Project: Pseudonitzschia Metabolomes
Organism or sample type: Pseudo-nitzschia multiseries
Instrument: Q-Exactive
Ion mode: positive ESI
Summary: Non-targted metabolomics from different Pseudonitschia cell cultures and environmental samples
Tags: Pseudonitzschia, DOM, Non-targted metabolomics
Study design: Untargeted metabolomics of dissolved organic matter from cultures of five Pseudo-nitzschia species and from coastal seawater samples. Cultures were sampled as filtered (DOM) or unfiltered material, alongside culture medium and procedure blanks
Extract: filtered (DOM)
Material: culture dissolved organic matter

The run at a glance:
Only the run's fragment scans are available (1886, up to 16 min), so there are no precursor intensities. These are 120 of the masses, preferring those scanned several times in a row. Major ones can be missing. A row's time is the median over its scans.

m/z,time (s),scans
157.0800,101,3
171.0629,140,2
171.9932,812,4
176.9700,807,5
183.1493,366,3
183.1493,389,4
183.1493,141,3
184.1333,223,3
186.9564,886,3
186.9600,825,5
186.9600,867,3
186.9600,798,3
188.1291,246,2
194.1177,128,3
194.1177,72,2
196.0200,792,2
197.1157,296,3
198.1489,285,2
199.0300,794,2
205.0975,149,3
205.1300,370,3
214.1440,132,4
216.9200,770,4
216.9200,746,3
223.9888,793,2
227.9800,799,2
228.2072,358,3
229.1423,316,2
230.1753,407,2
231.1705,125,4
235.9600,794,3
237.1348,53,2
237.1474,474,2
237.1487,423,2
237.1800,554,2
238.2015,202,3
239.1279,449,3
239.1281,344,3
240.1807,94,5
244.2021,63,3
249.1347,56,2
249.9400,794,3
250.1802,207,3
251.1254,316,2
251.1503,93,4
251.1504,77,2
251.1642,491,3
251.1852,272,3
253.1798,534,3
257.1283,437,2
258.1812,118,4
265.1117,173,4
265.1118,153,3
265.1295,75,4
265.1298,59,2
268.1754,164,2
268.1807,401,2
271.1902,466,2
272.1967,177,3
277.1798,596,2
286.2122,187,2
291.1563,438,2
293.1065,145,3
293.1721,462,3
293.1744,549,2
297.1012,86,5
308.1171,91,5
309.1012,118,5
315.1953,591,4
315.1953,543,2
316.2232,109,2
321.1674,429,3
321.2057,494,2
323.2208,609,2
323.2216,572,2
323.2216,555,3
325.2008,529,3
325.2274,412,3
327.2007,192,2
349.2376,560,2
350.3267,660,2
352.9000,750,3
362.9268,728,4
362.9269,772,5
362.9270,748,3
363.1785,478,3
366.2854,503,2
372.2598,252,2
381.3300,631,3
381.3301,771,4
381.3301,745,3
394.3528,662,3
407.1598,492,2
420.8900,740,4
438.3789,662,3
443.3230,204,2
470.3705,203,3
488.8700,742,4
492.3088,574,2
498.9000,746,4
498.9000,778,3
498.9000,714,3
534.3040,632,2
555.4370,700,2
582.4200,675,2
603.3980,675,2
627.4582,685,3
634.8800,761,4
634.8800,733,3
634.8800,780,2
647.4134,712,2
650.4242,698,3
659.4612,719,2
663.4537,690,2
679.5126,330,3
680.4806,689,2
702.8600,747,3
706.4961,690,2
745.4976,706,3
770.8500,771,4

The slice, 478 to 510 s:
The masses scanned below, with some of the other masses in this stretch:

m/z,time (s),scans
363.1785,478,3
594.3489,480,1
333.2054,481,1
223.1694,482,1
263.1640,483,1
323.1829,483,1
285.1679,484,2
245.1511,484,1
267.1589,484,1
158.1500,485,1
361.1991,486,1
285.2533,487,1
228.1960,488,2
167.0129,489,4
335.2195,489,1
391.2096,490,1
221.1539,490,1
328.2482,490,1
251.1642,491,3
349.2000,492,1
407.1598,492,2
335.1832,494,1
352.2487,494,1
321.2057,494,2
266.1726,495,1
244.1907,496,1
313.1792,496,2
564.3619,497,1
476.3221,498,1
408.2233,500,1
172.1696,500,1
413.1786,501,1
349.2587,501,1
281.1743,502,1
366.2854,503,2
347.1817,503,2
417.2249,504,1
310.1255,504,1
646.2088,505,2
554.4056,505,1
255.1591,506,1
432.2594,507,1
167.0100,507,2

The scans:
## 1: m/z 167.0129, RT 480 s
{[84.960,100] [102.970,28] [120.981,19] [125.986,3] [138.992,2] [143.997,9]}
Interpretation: Likely inorganic or metal-containing ion. Confidence 0.80.

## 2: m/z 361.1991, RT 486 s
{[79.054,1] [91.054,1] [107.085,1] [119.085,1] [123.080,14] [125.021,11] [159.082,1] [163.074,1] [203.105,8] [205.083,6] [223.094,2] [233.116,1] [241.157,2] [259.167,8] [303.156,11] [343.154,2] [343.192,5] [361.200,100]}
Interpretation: Tentative composition C19H30NaO5+. Confidence 0.87.
Annotated peaks:
- m/z 79.054 C6H7+
- m/z 91.054 C7H7+
- m/z 107.085 C8H11+
- m/z 119.085 C9H11+
- m/z 123.080 C8H11O+
- m/z 125.021 C4H6NaO3+
- m/z 163.074 C8H12NaO2+
- m/z 203.105 C11H16NaO2+
- m/z 205.083 C10H14NaO3+
- m/z 223.094 C10H16NaO4+
- m/z 233.116 C12H18NaO3+
- m/z 241.157 C15H22NaO+
- m/z 259.167 C15H24NaO2+
- m/z 303.156 C16H24NaO4+ (loss of C3H6O)
- m/z 361.200 precursor
Ranked candidates for C19H30O5 [M+Na]+:
- 0.34 idebenone, COC1=C(OC)C(=O)C(CCCCCCCCCCO)=C(C)C1=O
- 0.66 something else

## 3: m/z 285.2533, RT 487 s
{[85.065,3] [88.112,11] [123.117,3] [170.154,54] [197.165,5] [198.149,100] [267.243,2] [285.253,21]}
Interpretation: Tentatively N,N'-dipentylhexanediamide, CCCCCNC(=O)CCCCC(=O)NCCCCC (C16H32N2O2, [M+H]+). Confidence 0.59.
Annotated peaks:
- m/z 88.112 C5H14N+
- m/z 170.154 C10H20NO+
- m/z 197.165 C11H21N2O+ (loss of C5H12O)
- m/z 198.149 C11H20NO2+ (loss of C5H13N)
- m/z 285.253 precursor
Ranked candidates for C16H32N2O2 [M+H]+:
- 0.59 N,N'-dipentylhexanediamide, CCCCCNC(=O)CCCCC(=O)NCCCCC
- 0.06 N,N'-bis(3-methylbutyl)hexanediamide, CC(C)CCNC(=O)CCCCC(=O)NCCC(C)C
- 0.35 something else

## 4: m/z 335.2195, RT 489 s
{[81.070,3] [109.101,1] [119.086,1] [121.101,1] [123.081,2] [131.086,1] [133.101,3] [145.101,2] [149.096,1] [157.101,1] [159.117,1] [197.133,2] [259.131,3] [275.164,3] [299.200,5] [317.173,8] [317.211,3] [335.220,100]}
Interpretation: Tentative composition C18H32NaO4+. This spectrum alone may not be enough to confirm it. Confidence 0.54.
Annotated peaks:
- m/z 81.070 C6H9+
- m/z 109.101 C8H13+
- m/z 119.086 C9H11+
- m/z 121.101 C9H13+
- m/z 123.081 C8H11O+
- m/z 131.086 C10H11+
- m/z 133.101 C10H13+
- m/z 145.101 C11H13+
- m/z 149.096 C10H13O+
- m/z 157.101 C12H13+
- m/z 159.117 C12H15+
- m/z 197.133 C15H17+
- m/z 335.220 precursor

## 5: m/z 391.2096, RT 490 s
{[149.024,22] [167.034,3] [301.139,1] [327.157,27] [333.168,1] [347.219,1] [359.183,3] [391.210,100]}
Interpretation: Ion C20H32NaO6+, likely [M+Na]+ of C20H32O6; structure open. Confidence 0.83.
Annotated peaks:
- m/z 149.024 C8H5O3+
- m/z 167.034 C8H7O4+
- m/z 359.183 C19H28NaO5+ (loss of CH4O)
- m/z 391.210 precursor

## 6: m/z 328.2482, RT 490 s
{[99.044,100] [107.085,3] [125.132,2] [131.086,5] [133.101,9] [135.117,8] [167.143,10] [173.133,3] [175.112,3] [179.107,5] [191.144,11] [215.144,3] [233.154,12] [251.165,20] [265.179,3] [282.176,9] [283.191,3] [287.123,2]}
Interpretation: Tentative formulas, best first: C18H34NO4+ 0.78. If C18H34NO4+: peaks explained: 251.165 C15H23O3+, 233.154 C15H21O2+, 179.107 C11H15O2+, 167.143 C11H19O+, 135.117 C10H15+, 133.101 C10H13+, 131.086 C10H11+, 99.044 C5H7O2+. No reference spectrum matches.

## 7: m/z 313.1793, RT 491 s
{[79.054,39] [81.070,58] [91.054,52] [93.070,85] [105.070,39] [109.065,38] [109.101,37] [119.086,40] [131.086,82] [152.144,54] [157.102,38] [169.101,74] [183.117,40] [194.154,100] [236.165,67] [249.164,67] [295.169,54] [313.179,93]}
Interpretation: Tentative composition C20H25O3+. A better scan would help confirm this. Confidence 0.84.
Annotated peaks:
- m/z 79.054 C6H7+
- m/z 81.070 C6H9+
- m/z 91.054 C7H7+
- m/z 93.070 C7H9+
- m/z 105.070 C8H9+
- m/z 109.065 C7H9O+
- m/z 109.101 C8H13+
- m/z 119.086 C9H11+
- m/z 131.086 C10H11+
- m/z 157.102 C12H13+
- m/z 169.101 C13H13+
- m/z 183.117 C14H15+
- m/z 249.164 C19H21+ (loss of CH2O2 + H2O)
- m/z 295.169 C20H23O2+ (loss of H2O)
- m/z 313.179 precursor

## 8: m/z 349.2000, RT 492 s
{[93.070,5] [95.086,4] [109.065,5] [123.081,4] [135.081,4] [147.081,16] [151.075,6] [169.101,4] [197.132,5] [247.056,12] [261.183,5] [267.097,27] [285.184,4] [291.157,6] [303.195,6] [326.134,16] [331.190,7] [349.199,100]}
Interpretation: The ion is C20H29O5+. A better scan would help confirm this.

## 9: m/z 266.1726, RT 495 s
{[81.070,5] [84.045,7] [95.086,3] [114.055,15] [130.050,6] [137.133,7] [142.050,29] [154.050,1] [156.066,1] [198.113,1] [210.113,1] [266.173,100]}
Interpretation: Ion C13H25NNaO3+, likely [M+Na]+ of C13H25NO3; structure open. Another ion of the same compound would help confirm this. Confidence 0.93.
Annotated peaks:
- m/z 81.070 C6H9+
- m/z 84.045 C4H6NO+
- m/z 95.086 C7H11+
- m/z 114.055 C5H8NO2+
- m/z 130.050 C5H8NO3+
- m/z 137.133 C10H17+
- m/z 266.173 precursor

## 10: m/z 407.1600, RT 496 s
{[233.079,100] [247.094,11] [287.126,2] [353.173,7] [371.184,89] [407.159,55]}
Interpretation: Ion C20H29ClNaO5+, likely [M+Na]+ of C20H29ClO5; structure open. Confidence 0.84.
Annotated peaks:
- m/z 233.079 C11H14NaO4+
- m/z 247.094 C12H16NaO4+
- m/z 371.184 C20H28NaO5+ (loss of HCl)
- m/z 407.159 precursor

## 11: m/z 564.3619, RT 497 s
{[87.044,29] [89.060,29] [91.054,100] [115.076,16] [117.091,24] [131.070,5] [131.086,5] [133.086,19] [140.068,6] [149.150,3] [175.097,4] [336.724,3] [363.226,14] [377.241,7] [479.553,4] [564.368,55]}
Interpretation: Tentative formulas, best first: C28H51N3NaO7+ 0.66. Top candidate: [M+Na]+ of C28H51N3O7. If C28H51N3NaO7+: assigned ions: 377.241 C19H34N2NaO4+, 363.226 C18H32N2NaO4+, 175.097 C8H15O4+, 140.068 C5H11NNaO2+, 131.086 C10H11+, 131.070 C6H11O3+, 117.091 C6H13O2+, 115.076 C6H11O2+, 91.054 C7H7+, 87.044 C4H7O2+. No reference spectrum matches.

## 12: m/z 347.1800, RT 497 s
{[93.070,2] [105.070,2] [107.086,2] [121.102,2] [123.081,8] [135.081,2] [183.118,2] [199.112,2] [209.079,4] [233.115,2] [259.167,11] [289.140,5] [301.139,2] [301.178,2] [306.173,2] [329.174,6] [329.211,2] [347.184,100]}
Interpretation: Precursor loses C2H6O to 301.139. Low-mass fragments fit 135.081 C9H11O+, 123.081 C8H11O+, 121.102 C9H13+, 107.086 C8H11+, 105.070 C8H9+, 93.070 C7H9+. No confident formula. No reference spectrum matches.

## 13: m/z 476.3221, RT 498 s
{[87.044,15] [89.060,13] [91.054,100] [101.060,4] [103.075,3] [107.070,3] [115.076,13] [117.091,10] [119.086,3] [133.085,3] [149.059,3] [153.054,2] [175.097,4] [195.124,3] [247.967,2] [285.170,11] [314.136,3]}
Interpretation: Tentative composition C24H46NO8+. This spectrum alone may not be enough to confirm it. Confidence 0.52.
Annotated peaks:
- m/z 87.044 C4H7O2+
- m/z 89.060 C4H9O2+
- m/z 91.054 C7H7+
- m/z 101.060 C5H9O2+
- m/z 115.076 C6H11O2+
- m/z 117.091 C6H13O2+
- m/z 175.097 C8H15O4+
- m/z 285.170 C15H25O5+

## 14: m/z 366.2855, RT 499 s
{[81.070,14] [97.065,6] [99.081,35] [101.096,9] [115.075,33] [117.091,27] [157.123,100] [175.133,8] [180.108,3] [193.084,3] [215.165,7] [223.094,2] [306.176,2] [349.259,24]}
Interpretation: Ion C18H40NO6+, likely [M+NH4]+ of C18H36O6; structure open. Confidence 0.90.
Annotated peaks:
- m/z 81.070 C6H9+
- m/z 97.065 C6H9O+
- m/z 99.081 C6H11O+
- m/z 101.096 C6H13O+
- m/z 115.075 C6H11O2+
- m/z 117.091 C6H13O2+
- m/z 157.123 C9H17O2+
- m/z 175.133 C9H19O3+
- m/z 349.259 C18H37O6+ (loss of NH3)
Ranked candidates for C18H36O6 [M+NH4]+:
- 0.07 CC1COC(C)COC(C)COC(C)COC(C)COC(C)CO1
- 0.04 1,5,9,13,17,21-hexaoxacyclotetracosane, C1COCCCOCCCOCCCOCCCOCCCOC1
- 0.04 C=CCOCC(C)OCC(C)OCC(C)OCC(C)OCC(C)O
- 0.85 something else

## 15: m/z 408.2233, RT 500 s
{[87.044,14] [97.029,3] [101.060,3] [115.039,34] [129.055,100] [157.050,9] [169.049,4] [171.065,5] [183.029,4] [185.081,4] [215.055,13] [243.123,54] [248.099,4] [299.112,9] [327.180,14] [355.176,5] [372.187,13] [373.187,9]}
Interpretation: Ion C18H34NO9+, likely [M+NH4]+ of C18H30O9; structure open. Confidence 0.83.
Annotated peaks:
- m/z 87.044 C4H7O2+
- m/z 115.039 C5H7O3+
- m/z 129.055 C6H9O3+
- m/z 157.050 C7H9O4+
- m/z 169.049 C8H9O4+
- m/z 171.065 C8H11O4+
- m/z 215.055 C9H11O6+
- m/z 243.123 C12H19O5+
- m/z 327.180 C17H27O6+
- m/z 355.176 C18H27O7+ (loss of 2 H2O + NH3)
- m/z 373.187 C18H29O8+ (loss of H2O + NH3)

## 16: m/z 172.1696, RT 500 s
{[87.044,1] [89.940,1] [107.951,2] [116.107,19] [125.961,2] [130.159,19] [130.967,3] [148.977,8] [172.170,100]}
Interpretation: Tentatively N,N-Dibutylacetamide, CCCCN(CCCC)C(C)=O (C10H21NO, [M+H]+). Confidence 0.65.
Annotated peaks:
- m/z 116.107 C6H14NO+ (loss of C4H8)
- m/z 130.159 C8H20N+ (loss of C2H2O)
- m/z 172.170 precursor
Ranked candidates for C10H21NO [M+H]+:
- 0.65 N,N-Dibutylacetamide, CCCCN(CCCC)C(C)=O
- 0.35 something else

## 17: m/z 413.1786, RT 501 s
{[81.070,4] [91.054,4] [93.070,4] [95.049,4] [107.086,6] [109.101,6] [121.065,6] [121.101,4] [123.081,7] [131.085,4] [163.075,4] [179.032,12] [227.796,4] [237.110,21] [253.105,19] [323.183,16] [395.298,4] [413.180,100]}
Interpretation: Comes out with scan 15, and the two masses fit one molecule, C18H30O9, as [M+NH4]+ there and [M+Na]+ here. That would make the ion C18H30NaO9+.
Annotated peaks:
- m/z 81.070 C6H9+
- m/z 91.054 C7H7+
- m/z 93.070 C7H9+
- m/z 95.049 C6H7O+
- m/z 107.086 C8H11+
- m/z 109.101 C8H13+
- m/z 121.065 C8H9O+
- m/z 121.101 C9H13+
- m/z 123.081 C8H11O+
- m/z 131.085 C10H11+
- m/z 163.075 C10H11O2+
- m/z 179.032 C7H8NaO4+
- m/z 237.110 C11H18NaO4+
- m/z 253.105 C11H18NaO5+
- m/z 323.183 C16H28NaO5+ (loss of C2H2O4)
- m/z 413.180 precursor

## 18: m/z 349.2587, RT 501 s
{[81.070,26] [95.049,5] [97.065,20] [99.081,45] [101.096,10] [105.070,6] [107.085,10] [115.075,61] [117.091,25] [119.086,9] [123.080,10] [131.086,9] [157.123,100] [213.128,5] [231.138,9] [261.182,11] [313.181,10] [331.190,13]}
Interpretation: Appears at about the same time as scan 14, and together they fit one molecule, C18H36O6, as [M+NH4]+ there and [M+H]+ here. That would make the ion C18H37O6+.
Annotated peaks:
- m/z 81.070 C6H9+
- m/z 95.049 C6H7O+
- m/z 97.065 C6H9O+
- m/z 99.081 C6H11O+
- m/z 101.096 C6H13O+
- m/z 105.070 C8H9+
- m/z 107.085 C8H11+
- m/z 115.075 C6H11O2+
- m/z 117.091 C6H13O2+
- m/z 119.086 C9H11+
- m/z 123.080 C8H11O+
- m/z 131.086 C10H11+
- m/z 157.123 C9H17O2+

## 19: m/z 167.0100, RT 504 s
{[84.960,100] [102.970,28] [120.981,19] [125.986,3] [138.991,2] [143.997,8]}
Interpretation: Reads as calcium adduct ion (CaC3H8N2O2Na+). Confidence 0.86.

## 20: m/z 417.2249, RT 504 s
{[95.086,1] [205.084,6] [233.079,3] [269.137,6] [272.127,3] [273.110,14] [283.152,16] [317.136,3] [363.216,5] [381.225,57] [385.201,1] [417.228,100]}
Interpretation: Tentative formulas, best first: C22H34NaO6+ 0.09. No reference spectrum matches.

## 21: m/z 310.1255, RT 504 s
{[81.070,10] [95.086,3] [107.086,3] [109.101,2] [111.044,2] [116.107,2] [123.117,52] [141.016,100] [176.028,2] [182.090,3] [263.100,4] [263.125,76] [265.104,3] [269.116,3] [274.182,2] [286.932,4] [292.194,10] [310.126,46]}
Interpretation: Tentative composition C13H21NNaO6+. Confidence 0.62.
Annotated peaks:
- m/z 81.070 C6H9+
- m/z 123.117 C9H15+
- m/z 141.016 C4H6NaO4+
- m/z 310.126 precursor

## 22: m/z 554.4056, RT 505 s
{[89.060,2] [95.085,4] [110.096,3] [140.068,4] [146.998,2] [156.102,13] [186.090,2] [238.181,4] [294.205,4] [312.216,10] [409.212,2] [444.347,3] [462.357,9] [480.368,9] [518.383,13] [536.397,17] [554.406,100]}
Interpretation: The ion is C31H56NO7+. Confidence 0.91.
Annotated peaks:
- m/z 95.085 C7H11+
- m/z 110.096 C7H12N+
- m/z 156.102 C8H14NO2+
- m/z 238.181 C14H24NO2+
- m/z 312.216 C17H30NO4+
- m/z 444.347 C28H46NO3+
- m/z 462.357 C28H48NO4+ (loss of C3H8O3)
- m/z 480.368 C28H50NO5+ (loss of C3H6O2)
- m/z 518.383 C31H52NO5+ (loss of 2 H2O)
- m/z 554.406 precursor

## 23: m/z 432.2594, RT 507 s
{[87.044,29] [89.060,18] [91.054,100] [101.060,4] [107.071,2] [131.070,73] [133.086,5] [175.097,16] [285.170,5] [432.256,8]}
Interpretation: Tentatively COC(=O)CCOCCOCCOCCOCCOCCOCc1ccccc1 (C21H34O8, [M+NH4]+). Confidence 0.61.
Annotated peaks:
- m/z 87.044 C4H7O2+
- m/z 89.060 C4H9O2+
- m/z 91.054 C7H7+
- m/z 101.060 C5H9O2+
- m/z 131.070 C6H11O3+
- m/z 133.086 C6H13O3+
- m/z 175.097 C8H15O4+
- m/z 285.170 C15H25O5+
- m/z 432.256 precursor
Ranked candidates for C21H34O8 [M+NH4]+:
- 0.61 COC(=O)CCOCCOCCOCCOCCOCCOCc1ccccc1
- 0.06 CC(=O)OCCOCCOCCOCCOCCOCCOCc1ccccc1
- 0.33 something else

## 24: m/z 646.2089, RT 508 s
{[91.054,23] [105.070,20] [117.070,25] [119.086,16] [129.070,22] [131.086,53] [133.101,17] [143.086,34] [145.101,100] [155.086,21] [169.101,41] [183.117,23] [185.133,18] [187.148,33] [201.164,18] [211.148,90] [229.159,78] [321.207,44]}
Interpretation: Low-mass fragments fit 169.101 C13H13+, 155.086 C12H11+, 145.101 C11H13+, 143.086 C11H11+, 133.101 C10H13+, 131.086 C10H11+, 129.070 C10H9+, 119.086 C9H11+, 117.070 C9H9+, 105.070 C8H9+, 91.054 C7H7+. Tentative formulas, best first: C26H36N3O16+ 0.29. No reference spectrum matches.

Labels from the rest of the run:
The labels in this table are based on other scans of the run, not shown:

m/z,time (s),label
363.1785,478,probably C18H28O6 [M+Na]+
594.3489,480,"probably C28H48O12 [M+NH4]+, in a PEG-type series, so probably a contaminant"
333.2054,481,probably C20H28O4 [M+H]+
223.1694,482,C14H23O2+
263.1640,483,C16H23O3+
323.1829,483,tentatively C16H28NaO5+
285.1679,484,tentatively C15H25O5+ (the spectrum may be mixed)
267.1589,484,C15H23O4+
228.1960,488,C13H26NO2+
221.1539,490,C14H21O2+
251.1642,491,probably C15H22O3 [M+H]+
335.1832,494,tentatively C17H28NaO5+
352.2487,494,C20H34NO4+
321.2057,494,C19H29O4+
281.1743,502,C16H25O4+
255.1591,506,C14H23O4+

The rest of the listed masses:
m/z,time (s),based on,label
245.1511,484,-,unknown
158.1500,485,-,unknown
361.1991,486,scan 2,tentatively C19H30NaO5+
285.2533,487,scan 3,"tentatively N,N'-dipentylhexanediamide, C16H32N2O2 [M+H]+, usually a lab contaminant"
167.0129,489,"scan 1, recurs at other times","probably an inorganic or metal-containing ion (perhaps background, or a peak's tail)"
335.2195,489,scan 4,tentatively C18H32NaO4+
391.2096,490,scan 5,probably C20H32O6 [M+Na]+
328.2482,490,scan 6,unknown
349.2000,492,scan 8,probably C20H29O5+
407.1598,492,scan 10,probably C20H29ClO5 [M+Na]+
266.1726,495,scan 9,probably C13H25NO3 [M+Na]+
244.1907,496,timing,probably [M+H]+ of the molecule that gives 266.1726 (C13H25NO3)
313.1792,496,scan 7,tentatively C20H25O3+
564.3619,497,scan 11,unknown
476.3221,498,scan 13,tentatively C24H46NO8+
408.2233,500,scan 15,probably C18H30O9 [M+NH4]+
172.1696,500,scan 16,"tentatively N,N-Dibutylacetamide, C10H21NO [M+H]+, usually a lab contaminant"
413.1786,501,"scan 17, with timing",probably [M+Na]+ of the molecule that gives 408.2233 (C18H30O9)
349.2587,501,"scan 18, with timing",probably [M+H]+ of the molecule that gives 366.2854 (C18H36O6)
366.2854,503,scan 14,probably C18H36O6 [M+NH4]+
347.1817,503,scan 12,unknown
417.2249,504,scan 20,unknown
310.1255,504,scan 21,tentatively C13H21NNaO6+
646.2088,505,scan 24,unknown
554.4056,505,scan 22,C31H56NO7+
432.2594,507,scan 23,"tentatively COC(=O)CCOCCOCCOCCOCCOCCOCc1ccccc1, C21H34O8 [M+NH4]+, usually a lab contaminant"
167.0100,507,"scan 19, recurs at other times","probably a calcium adduct ion (perhaps background, or a peak's tail)"

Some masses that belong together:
- At 495 s, 2 masses probably come from one molecule, C13H25NO3: 266.1726 [M+Na]+ and 244.1907 [M+H]+.
- At 500 s, 2 masses probably come from one molecule, C18H30O9: 408.2233 [M+NH4]+ and 413.1786 [M+Na]+.
- At 503 s, 2 masses probably come from one molecule, C18H36O6: 366.2854 [M+NH4]+ and 349.2587 [M+H]+.